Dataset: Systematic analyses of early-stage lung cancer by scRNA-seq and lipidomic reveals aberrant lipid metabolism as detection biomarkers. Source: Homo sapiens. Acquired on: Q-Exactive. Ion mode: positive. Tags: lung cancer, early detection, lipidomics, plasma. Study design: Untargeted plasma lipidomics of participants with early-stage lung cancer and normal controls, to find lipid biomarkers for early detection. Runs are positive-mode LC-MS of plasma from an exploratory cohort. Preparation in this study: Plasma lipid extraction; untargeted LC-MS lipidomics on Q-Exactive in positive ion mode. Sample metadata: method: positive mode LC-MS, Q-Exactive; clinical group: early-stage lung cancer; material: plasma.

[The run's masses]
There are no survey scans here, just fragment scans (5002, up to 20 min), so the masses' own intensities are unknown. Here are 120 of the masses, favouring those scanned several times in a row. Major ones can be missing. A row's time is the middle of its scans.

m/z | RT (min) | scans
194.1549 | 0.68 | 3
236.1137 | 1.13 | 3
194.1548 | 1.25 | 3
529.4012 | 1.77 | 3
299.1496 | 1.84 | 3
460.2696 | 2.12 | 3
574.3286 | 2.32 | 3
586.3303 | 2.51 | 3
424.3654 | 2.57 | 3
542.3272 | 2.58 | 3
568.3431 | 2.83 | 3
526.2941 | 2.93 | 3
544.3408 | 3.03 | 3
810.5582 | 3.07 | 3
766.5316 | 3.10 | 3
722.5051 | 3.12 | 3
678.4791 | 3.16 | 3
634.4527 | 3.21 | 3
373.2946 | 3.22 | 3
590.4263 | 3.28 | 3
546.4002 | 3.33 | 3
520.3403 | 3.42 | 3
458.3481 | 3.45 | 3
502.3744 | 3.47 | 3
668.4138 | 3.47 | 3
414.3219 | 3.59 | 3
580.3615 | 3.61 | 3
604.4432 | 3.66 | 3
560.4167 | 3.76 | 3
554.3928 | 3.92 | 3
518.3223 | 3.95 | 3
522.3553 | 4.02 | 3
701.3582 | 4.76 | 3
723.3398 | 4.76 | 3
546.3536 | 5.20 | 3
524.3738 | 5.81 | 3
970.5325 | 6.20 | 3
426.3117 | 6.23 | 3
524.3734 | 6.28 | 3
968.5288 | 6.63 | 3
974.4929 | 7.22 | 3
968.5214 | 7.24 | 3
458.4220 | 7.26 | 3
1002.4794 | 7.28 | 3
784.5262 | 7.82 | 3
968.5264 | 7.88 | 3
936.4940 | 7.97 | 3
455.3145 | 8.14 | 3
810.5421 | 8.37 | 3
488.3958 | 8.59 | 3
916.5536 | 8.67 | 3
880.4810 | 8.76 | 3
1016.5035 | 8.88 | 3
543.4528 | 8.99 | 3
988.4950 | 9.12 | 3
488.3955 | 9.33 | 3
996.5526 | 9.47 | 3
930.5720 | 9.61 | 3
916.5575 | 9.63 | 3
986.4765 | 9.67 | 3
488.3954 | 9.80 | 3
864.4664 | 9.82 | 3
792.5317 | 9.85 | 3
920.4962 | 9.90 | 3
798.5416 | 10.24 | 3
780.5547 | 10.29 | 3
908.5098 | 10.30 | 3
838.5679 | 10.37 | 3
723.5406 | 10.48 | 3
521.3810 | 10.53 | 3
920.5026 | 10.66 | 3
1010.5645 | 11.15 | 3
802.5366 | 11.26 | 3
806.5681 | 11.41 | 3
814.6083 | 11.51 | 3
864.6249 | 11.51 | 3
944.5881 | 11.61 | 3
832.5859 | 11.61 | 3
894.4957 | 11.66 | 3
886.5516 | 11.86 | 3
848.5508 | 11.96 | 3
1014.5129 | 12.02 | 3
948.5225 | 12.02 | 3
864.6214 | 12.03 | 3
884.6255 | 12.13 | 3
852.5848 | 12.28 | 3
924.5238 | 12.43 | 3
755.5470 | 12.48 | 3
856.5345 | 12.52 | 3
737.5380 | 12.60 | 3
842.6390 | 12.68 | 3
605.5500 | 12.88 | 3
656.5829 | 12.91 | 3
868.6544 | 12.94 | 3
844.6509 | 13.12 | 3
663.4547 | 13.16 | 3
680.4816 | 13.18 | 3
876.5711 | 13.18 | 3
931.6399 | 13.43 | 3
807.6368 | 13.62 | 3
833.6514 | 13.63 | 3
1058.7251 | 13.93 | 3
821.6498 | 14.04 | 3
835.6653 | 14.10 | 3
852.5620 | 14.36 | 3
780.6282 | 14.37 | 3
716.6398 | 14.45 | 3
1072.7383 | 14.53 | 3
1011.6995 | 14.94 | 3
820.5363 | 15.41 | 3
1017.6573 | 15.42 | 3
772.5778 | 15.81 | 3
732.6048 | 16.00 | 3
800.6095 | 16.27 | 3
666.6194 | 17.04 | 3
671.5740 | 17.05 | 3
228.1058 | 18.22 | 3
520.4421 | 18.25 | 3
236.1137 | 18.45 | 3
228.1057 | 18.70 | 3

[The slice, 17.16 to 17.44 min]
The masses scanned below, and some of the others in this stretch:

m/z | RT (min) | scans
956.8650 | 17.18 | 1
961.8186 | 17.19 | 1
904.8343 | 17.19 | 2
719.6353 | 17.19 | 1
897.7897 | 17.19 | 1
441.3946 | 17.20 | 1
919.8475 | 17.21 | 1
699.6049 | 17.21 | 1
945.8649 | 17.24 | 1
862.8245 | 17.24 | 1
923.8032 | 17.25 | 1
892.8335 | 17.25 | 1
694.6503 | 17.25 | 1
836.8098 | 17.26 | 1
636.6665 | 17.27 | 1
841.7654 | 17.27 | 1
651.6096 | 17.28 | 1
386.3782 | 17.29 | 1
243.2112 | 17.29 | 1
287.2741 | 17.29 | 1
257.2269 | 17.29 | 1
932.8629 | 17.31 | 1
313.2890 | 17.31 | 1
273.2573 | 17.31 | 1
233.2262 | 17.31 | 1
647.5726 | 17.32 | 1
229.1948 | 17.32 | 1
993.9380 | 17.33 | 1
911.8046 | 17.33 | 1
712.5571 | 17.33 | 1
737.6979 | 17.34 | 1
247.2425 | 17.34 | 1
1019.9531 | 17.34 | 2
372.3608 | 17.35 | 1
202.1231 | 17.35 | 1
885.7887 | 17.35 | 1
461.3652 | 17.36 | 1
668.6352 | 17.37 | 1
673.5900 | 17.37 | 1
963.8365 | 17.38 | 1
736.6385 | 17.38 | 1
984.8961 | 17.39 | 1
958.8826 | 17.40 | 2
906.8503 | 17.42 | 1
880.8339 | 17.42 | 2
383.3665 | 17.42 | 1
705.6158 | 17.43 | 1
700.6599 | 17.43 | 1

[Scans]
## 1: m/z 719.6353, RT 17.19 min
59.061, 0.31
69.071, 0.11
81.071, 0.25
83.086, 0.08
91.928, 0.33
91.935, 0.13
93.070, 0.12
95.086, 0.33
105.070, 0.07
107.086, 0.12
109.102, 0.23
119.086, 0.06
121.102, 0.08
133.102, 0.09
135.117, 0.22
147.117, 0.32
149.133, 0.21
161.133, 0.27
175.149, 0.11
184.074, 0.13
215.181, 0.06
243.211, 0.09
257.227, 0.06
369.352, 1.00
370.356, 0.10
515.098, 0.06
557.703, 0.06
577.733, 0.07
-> [M+H]+ of C49H82O3; a weak lead is CCCCCc1oc(CCCCCCCCCCC(=O)OC2CCC3(C)C(=CCC4C3CCC3(C)C(C(C)CCCC(C)C)CCC43)C2)c(C)c1C or something close to it. Confidence 0.51. Likely class: Steroids and steroid derivatives.
Chance of each structure for C49H82O3 [M+H]+: CCCCCc1oc(CCCCCCCCCCC(=O)OC2CCC3(C)C(=CCC4C3CCC3(C)C(C(C)CCCC(C)C)CCC43)C2)c(C)c1C (22%) | CCCc1oc(CCCCCCCCCCCCC(=O)OC2CCC3(C)C(=CCC4C3CCC3(C)C(C(C)CCCC(C)C)CCC43)C2)c(C)c1C (11%) | something else (67%)

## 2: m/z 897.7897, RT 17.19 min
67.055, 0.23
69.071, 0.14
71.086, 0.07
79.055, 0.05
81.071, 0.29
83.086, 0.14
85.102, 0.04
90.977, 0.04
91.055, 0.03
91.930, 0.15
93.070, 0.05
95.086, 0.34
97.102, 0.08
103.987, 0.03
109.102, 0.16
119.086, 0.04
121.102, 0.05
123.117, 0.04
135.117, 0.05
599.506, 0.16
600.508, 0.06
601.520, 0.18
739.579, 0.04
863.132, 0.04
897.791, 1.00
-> Tentative composition C56H106NaO6+. Confidence 0.57.

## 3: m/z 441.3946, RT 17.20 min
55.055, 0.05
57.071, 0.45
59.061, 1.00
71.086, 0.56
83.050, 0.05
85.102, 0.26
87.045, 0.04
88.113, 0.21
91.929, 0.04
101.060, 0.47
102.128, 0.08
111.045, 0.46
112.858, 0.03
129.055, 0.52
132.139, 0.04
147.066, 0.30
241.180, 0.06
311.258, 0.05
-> C27H53O4+; most likely C27H52O4 as [M+H]+. No structure assigned. Confidence 0.90. Likely class: Fatty Acyls.
Chance of each structure for C27H52O4 [M+H]+: CCCCCCCCCCCCCOC(=O)CCCCC(=O)OCCCCCCCC (in silico) (14%) | something else (86%)

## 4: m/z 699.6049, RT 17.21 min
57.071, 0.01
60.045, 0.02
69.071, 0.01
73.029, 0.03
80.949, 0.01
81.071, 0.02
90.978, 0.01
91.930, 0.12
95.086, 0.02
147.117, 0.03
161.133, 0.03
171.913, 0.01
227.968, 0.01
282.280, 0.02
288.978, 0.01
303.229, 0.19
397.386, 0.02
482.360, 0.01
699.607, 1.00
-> [M+Na]+ of C47H80O2; a weak lead is SE 29:1/18:2, CCCCCC=CCC=CCCCCCCCC(=O)OC1CCC2(C)C(=CCC3C2CCC2(C)C(C(C)CCC(CC)C(C)C)CCC32)C1 or something close to it. Confidence 0.58. Likely class: Steroids and steroid derivatives.

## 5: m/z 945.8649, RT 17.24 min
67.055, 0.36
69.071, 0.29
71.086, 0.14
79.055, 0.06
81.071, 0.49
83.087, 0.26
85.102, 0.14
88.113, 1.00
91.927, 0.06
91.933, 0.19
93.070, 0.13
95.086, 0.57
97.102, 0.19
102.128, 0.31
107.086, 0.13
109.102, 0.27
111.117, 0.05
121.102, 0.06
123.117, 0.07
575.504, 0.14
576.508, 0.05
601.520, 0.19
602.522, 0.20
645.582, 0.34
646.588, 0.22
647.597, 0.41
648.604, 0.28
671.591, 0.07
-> Composition C60H114NO6+; not identified further. Confidence 0.92. Likely class: Glycerolipids. The selected precursor is its M+1 isotope peak.

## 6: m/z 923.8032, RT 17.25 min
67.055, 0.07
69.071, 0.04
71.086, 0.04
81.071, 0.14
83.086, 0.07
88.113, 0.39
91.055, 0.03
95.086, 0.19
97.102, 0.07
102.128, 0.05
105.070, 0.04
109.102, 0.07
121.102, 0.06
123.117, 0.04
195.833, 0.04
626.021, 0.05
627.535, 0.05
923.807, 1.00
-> Tentative composition C58H108NaO6+. A better scan would help confirm this. Confidence 0.88.

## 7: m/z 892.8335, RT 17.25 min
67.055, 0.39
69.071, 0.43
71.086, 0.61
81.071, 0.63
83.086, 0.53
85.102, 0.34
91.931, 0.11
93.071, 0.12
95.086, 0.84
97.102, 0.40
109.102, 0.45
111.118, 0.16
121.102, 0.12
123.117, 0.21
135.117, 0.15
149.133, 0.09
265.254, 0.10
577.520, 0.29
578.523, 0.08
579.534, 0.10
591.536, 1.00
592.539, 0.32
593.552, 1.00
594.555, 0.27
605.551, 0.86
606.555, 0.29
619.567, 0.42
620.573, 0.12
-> [M+NH4]+ of TG 53:1, C56H106O6 (rule-based lipid annotation).

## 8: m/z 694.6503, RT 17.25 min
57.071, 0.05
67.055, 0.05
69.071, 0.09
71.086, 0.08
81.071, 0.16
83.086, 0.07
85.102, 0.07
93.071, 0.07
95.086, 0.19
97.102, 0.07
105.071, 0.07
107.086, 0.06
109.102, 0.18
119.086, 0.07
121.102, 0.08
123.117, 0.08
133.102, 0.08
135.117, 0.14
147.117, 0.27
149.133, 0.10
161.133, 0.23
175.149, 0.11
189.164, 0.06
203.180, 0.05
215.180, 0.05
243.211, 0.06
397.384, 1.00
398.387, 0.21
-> Comes out with scan 4, and together they fit one molecule, C47H80O2, as [M+Na]+ there and [M+NH4]+ here. The ion is then C47H84NO2+.
Chance of each structure for C47H80O2 [M+NH4]+: CCCCCCCCC=CCC=CCCCCC(=O)OC1CCC2(C)C(=CCC3C2CCC2(C)C(C(C)CCC(CC)C(C)C)CCC32)C1 (in silico) (12%) | CCCCCCCCCC=CC=CCCCCCC(=O)OC1CCC2(C)C(=CCC3C2CCC2(C)C(C(C)CCC(C)C(C)C)CCC32)C1 (4%) | something else (84%)

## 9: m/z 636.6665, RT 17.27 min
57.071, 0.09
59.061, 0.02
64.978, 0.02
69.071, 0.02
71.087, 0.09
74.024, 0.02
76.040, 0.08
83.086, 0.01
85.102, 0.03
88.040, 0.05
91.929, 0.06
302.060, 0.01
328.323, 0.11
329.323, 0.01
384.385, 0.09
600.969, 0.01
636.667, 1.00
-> Small ions: 88.040 C3H6NO2+, 85.102 C6H13+, 76.040 C2H6NO2+, 71.087 C5H11+, 57.071 C4H9+. Formula candidates: C42H86NO2+ 0.88. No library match.

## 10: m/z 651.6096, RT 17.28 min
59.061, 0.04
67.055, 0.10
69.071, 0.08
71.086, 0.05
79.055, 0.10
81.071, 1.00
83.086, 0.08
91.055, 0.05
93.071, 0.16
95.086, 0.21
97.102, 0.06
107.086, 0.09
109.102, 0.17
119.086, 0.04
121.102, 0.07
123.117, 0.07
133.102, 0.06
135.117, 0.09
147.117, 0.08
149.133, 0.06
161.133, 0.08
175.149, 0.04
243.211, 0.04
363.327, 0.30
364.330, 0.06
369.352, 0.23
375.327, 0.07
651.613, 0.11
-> Tentatively the lipid CE 18:1 (C45H78O2, [M+H]+). Confidence 0.59.

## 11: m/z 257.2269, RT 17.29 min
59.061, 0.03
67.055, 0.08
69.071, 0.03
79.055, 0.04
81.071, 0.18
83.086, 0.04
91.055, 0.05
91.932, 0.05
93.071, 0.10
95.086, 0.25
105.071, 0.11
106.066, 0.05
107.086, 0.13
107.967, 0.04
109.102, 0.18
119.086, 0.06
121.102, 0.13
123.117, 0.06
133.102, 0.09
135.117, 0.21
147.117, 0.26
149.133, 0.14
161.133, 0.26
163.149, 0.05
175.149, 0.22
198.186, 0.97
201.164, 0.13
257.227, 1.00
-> Mass differences fit C4H8 to 201.164. Composition C19H29+; not identified further. Confidence 0.97.
Chance of each structure: CC12C=CCC1C1CC=C3CCCCC3(C)C1CC2 as [M+H]+ (21%) | Androstenol, CC12C=CCC1C1CCC3CC(O)CCC3(C)C1CC2 as [M+H-H2O]+ (7%) | Androstane-3,17-diol, CC12CCC3C(CCC4CC(O)CCC43C)C1CCC2O as [M+H-2H2O]+ (6%) | CC12CCCC=C1CCC1C2CCC2(C)C(O)CCC12 as [M+H-H2O]+ (4%) | something else (62%)

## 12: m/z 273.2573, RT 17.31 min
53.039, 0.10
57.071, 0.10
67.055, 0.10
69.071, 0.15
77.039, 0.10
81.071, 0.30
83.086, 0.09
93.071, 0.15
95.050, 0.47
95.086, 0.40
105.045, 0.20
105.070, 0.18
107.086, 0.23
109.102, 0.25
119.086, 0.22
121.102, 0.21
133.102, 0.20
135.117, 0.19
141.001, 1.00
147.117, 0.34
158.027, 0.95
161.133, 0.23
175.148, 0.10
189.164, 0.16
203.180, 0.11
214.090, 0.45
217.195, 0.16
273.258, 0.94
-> Mass differences fit C4H8 to 217.195. Tentative composition C20H33+. Confidence 0.74.

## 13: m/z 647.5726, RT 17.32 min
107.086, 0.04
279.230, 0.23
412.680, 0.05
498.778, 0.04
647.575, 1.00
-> [M+Na]+ of C43H76O2; a weak lead is Cholesteryl palmitate, CCCCCCCCCCCCCCCC(=O)OC1CCC2(C)C(=CCC3C2CCC2(C)C(C(C)CCCC(C)C)CCC32)C1 or something close to it. Confidence 0.68. Likely class: Steroids and steroid derivatives. A better scan would help confirm this.
Chance of each structure for C43H76O2 [M+Na]+: Cholesteryl palmitate, CCCCCCCCCCCCCCCC(=O)OC1CCC2(C)C(=CCC3C2CCC2(C)C(C(C)CCCC(C)C)CCC32)C1 (37%) | CCCCCCCCCCCCCCCC(=O)OC=C(C)CCCC(C)C1CCC2C3CCC4CCCCC4(C)C3CCC12C (7%) | CCCCCCCCCCCCCCCC(=O)OCC12CCCCC1=CCC1C2CCC2(C)C(C(C)CCCC(C)C)CCC12 (4%) | something else (52%)

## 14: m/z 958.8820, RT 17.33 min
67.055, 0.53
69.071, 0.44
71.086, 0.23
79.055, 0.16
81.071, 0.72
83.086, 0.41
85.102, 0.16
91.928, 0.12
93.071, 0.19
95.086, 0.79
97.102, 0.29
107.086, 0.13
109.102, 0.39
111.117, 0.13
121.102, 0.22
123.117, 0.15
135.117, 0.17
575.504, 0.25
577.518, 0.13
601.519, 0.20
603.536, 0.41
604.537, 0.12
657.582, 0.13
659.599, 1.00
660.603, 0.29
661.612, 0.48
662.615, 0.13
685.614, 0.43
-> Lipid: TG 58:3 (C61H112O6, [M+NH4]+).

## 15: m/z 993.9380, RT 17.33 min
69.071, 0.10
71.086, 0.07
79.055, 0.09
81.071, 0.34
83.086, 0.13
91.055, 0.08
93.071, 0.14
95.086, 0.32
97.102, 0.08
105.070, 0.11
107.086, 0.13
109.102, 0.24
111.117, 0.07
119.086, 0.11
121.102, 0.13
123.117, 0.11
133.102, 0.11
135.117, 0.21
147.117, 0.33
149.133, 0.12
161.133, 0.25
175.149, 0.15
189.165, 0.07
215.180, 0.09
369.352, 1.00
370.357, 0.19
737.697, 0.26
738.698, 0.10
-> Small ions: 135.117 C10H15+, 109.102 C8H13+, 95.086 C7H11+, 93.071 C7H9+, 81.071 C6H9+. Formula: undetermined. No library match.

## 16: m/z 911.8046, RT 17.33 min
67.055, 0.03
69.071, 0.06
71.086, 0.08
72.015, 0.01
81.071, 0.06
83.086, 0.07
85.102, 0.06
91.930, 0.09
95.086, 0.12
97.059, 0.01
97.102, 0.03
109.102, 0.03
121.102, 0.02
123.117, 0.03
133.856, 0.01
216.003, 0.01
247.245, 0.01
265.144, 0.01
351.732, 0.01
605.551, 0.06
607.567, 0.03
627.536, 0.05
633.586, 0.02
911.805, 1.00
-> C57H108NaO6+; most likely C57H108O6 as [M+Na]+. No structure assigned. Confidence 0.76. Likely class: Glycerolipids.

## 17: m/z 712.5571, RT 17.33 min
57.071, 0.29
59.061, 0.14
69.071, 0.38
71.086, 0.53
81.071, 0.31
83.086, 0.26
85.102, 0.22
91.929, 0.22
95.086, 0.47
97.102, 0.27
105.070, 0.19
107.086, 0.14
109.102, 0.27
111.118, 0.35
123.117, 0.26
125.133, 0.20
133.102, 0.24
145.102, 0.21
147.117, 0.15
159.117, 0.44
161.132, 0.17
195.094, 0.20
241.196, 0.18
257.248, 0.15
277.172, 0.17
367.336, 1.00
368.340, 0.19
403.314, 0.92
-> Small ions: 111.118 C8H15+, 95.086 C7H11+, 81.071 C6H9+, 71.086 C5H11+, 69.071 C5H9+. Formula: undetermined. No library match.

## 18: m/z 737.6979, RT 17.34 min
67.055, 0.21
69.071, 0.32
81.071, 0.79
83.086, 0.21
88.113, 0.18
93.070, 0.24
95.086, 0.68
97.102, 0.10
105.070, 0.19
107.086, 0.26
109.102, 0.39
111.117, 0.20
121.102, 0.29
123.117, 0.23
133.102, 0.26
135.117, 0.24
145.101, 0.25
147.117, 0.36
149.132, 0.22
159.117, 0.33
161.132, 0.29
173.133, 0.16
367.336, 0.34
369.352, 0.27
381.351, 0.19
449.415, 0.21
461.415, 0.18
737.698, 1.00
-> Small ions: 121.102 C9H13+, 109.102 C8H13+, 95.086 C7H11+, 81.071 C6H9+, 69.071 C5H9+. Formula: undetermined. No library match.

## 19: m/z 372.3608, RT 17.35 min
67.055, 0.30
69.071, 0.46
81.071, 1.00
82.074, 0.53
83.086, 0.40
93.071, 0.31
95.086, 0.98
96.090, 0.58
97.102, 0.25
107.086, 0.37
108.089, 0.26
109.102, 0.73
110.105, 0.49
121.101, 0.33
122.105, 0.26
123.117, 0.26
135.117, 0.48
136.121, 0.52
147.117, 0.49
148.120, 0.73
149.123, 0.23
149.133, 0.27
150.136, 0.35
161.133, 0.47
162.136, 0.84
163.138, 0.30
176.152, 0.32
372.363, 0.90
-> Small ions: 161.133 C12H17+, 135.117 C10H15+, 109.102 C8H13+, 95.086 C7H11+, 81.071 C6H9+. Formula: undetermined. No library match.

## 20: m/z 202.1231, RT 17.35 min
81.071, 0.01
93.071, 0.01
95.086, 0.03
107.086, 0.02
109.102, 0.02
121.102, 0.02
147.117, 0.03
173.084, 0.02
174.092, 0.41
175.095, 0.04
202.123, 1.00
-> Mass differences fit C2H4 to 174.092. C13H16NO+; most likely C13H15NO as [M+H]+. No structure assigned. Confidence 0.84. Likely class: Quinolines and derivatives.
Chance of each structure for C13H15NO [M+H]+: 6-ethoxy-2,4-dimethylquinoline, CCOc1ccc2nc(C)cc(C)c2c1 (45%) | something else (55%)

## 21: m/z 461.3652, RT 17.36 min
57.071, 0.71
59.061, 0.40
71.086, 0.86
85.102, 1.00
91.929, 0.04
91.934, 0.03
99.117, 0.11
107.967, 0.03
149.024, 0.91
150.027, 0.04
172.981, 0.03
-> [M+H]+ of C29H48O4; a weak lead is CC(C)CCCCCCCCOC(=O)c1ccccc1C(=O)OCCCCCCCC(C)C or something close to it. Confidence 0.51.
Chance of each structure for C29H48O4 [M+H]+: CC(C)CCCCCCCCOC(=O)c1ccccc1C(=O)OCCCCCCCC(C)C (8%) | 1-O-decyl 2-O-undecyl benzene-1,2-dicarboxylate, CCCCCCCCCCCOC(=O)c1ccccc1C(=O)OCCCCCCCCCC (8%) | CC(C)CCCCCCCCCCOC(=O)c1ccccc1C(=O)OCCCCCC(C)C (5%) | 1-O-decyl 2-O-(9-methyldecyl) benzene-1,2-dicarboxylate, CCCCCCCCCCOC(=O)c1ccccc1C(=O)OCCCCCCCCC(C)C (4%) | 2-O-(8-methylnonyl) 1-O-undecyl benzene-1,2-dicarboxylate, CCCCCCCCCCCOC(=O)c1ccccc1C(=O)OCCCCCCCC(C)C (3%) | something else (72%)

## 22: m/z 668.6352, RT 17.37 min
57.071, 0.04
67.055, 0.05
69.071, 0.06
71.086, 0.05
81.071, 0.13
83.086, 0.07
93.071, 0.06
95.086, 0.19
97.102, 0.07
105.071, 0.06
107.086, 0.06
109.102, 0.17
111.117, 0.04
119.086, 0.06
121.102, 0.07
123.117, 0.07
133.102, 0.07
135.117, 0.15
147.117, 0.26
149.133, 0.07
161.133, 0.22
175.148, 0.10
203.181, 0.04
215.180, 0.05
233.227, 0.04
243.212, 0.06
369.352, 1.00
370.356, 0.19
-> cholesteryl ester; CE 18:1; C45H78O2; [M+NH4]+. The chain is known only by its carbons and double bonds.

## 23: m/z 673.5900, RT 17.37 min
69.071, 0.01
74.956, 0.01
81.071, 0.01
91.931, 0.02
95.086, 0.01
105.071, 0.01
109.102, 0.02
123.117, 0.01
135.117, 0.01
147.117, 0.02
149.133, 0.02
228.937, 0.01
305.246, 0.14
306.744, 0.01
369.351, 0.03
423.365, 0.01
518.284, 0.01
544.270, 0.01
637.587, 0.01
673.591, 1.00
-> Elutes with scan 22, and the two masses fit one molecule, C45H78O2, as [M+NH4]+ there and [M+Na]+ here. So this ion is probably C45H78NaO2+.

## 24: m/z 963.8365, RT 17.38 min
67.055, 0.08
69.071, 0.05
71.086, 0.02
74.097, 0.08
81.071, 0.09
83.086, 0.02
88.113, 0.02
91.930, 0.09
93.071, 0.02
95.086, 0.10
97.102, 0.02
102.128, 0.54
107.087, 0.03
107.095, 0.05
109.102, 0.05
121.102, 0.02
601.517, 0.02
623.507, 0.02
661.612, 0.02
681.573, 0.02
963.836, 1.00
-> Elutes with scan 14, and together they fit one molecule, C61H112O6, as [M+NH4]+ there and [M+Na]+ here. So this ion is probably C61H112NaO6+.

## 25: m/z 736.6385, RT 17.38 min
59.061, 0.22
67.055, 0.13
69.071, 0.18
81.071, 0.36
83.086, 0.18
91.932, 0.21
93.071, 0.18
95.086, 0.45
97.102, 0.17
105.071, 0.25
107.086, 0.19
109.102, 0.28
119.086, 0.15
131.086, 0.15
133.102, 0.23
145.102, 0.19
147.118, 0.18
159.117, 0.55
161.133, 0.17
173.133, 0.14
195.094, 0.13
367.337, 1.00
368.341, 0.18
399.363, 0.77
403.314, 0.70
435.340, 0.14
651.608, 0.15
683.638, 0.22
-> Small ions: 133.102 C10H13+, 109.102 C8H13+, 105.071 C8H9+, 95.086 C7H11+, 81.071 C6H9+. Formula: undetermined. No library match.

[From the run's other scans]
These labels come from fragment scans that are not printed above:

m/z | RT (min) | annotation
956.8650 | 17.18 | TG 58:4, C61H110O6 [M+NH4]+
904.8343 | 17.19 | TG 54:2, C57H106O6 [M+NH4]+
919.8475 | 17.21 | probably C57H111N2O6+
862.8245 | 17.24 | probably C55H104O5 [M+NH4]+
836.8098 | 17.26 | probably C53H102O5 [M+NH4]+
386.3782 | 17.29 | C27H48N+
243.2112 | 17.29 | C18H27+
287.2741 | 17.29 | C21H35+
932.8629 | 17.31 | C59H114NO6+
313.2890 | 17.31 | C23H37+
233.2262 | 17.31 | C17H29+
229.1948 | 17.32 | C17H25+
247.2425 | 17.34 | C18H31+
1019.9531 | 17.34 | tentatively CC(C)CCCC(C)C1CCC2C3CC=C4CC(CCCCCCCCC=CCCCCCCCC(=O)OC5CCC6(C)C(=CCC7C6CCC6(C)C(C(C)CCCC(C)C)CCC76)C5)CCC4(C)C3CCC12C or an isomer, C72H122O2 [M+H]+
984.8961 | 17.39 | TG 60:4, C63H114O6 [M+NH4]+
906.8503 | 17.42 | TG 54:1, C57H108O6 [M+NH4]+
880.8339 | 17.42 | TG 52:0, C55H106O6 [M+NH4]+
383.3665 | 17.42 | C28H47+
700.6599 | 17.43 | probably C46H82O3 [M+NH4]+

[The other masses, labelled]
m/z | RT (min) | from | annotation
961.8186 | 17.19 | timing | probably [M+Na]+ of the molecule that gives 956.8650 (TG 58:4)
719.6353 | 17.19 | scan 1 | tentatively CCCCCc1oc(CCCCCCCCCCC(=O)OC2CCC3(C)C(=CCC4C3CCC3(C)C(C(C)CCCC(C)C)CCC43)C2)c(C)c1C or an isomer, C49H82O3 [M+H]+
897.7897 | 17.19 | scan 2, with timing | probably [M+Na]+ of the molecule that gives 892.8335 (TG 53:1)
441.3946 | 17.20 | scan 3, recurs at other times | probably C27H52O4 [M+H]+ (perhaps background, or a peak's tail)
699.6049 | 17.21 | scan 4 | tentatively SE 29:1/18:2 or an isomer, C47H80O2 [M+Na]+
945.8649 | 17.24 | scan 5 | perhaps an isotope peak of C60H114NO6+
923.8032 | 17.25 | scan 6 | tentatively C58H108NaO6+
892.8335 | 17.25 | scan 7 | TG 53:1, C56H106O6 [M+NH4]+
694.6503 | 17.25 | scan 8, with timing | probably [M+NH4]+ of the molecule that gives 699.6049 (tentatively SE 29:1/18:2 or an isomer)
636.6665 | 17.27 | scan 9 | unlabelled
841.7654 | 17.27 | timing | probably [M+Na]+ of the molecule that gives 836.8098 (C53H102O5)
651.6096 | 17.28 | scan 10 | tentatively CE 18:1, C45H78O2 [M+H]+
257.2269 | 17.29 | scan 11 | C19H29+
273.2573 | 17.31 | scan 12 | tentatively C20H33+
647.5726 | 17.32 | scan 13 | tentatively Cholesteryl palmitate or an isomer, C43H76O2 [M+Na]+
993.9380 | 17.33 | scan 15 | unlabelled
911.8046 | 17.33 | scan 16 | probably C57H108O6 [M+Na]+
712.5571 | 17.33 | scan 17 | unlabelled
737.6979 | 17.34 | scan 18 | unlabelled
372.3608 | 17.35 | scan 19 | unlabelled
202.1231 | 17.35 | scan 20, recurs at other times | probably C13H15NO [M+H]+ (perhaps background, or a peak's tail)
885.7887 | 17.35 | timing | probably [M+Na]+ of the molecule that gives 880.8339 (TG 52:0)
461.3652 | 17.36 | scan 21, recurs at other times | tentatively CC(C)CCCCCCCCOC(=O)c1ccccc1C(=O)OCCCCCCCC(C)C or an isomer, C29H48O4 [M+H]+, usually a lab contaminant (perhaps background, or a peak's tail)
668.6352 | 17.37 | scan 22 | CE 18:1, C45H78O2 [M+NH4]+
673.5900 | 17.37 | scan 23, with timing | probably [M+Na]+ of the molecule that gives 668.6352 (CE 18:1)
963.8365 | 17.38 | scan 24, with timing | probably [M+Na]+ of the molecule that gives 958.8826 (TG 58:3)
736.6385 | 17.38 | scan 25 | unlabelled
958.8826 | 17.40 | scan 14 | TG 58:3, C61H112O6 [M+NH4]+
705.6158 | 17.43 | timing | probably [M+Na]+ of the molecule that gives 700.6599 (C46H82O3)

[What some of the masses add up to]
- At 17.18 min, 2 masses probably come from one molecule, TG 58:4 (C61H110O6): 956.8650 [M+NH4]+ and 961.8186 [M+Na]+.
- At 17.21 min, 2 masses probably come from one molecule, tentatively SE 29:1/18:2 or an isomer (C47H80O2): 699.6049 [M+Na]+ and 694.6503 [M+NH4]+.
- At 17.25 min, 2 masses probably come from one molecule, TG 53:1 (C56H106O6): 892.8335 [M+NH4]+ and 897.7897 [M+Na]+.
- At 17.26 min, 2 masses probably come from one molecule, C53H102O5: 836.8098 [M+NH4]+ and 841.7654 [M+Na]+.
- At 17.37 min, 2 masses probably come from one molecule, CE 18:1 (C45H78O2): 668.6352 [M+NH4]+ and 673.5900 [M+Na]+.
- At 17.40 min, 2 masses probably come from one molecule, TG 58:3 (C61H112O6): 958.8826 [M+NH4]+ and 963.8365 [M+Na]+.
- At 17.42 min, 2 masses probably come from one molecule, TG 52:0 (C55H106O6): 880.8339 [M+NH4]+ and 885.7887 [M+Na]+.
- At 17.43 min, 2 masses probably come from one molecule, C46H82O3: 700.6599 [M+NH4]+ and 705.6158 [M+Na]+.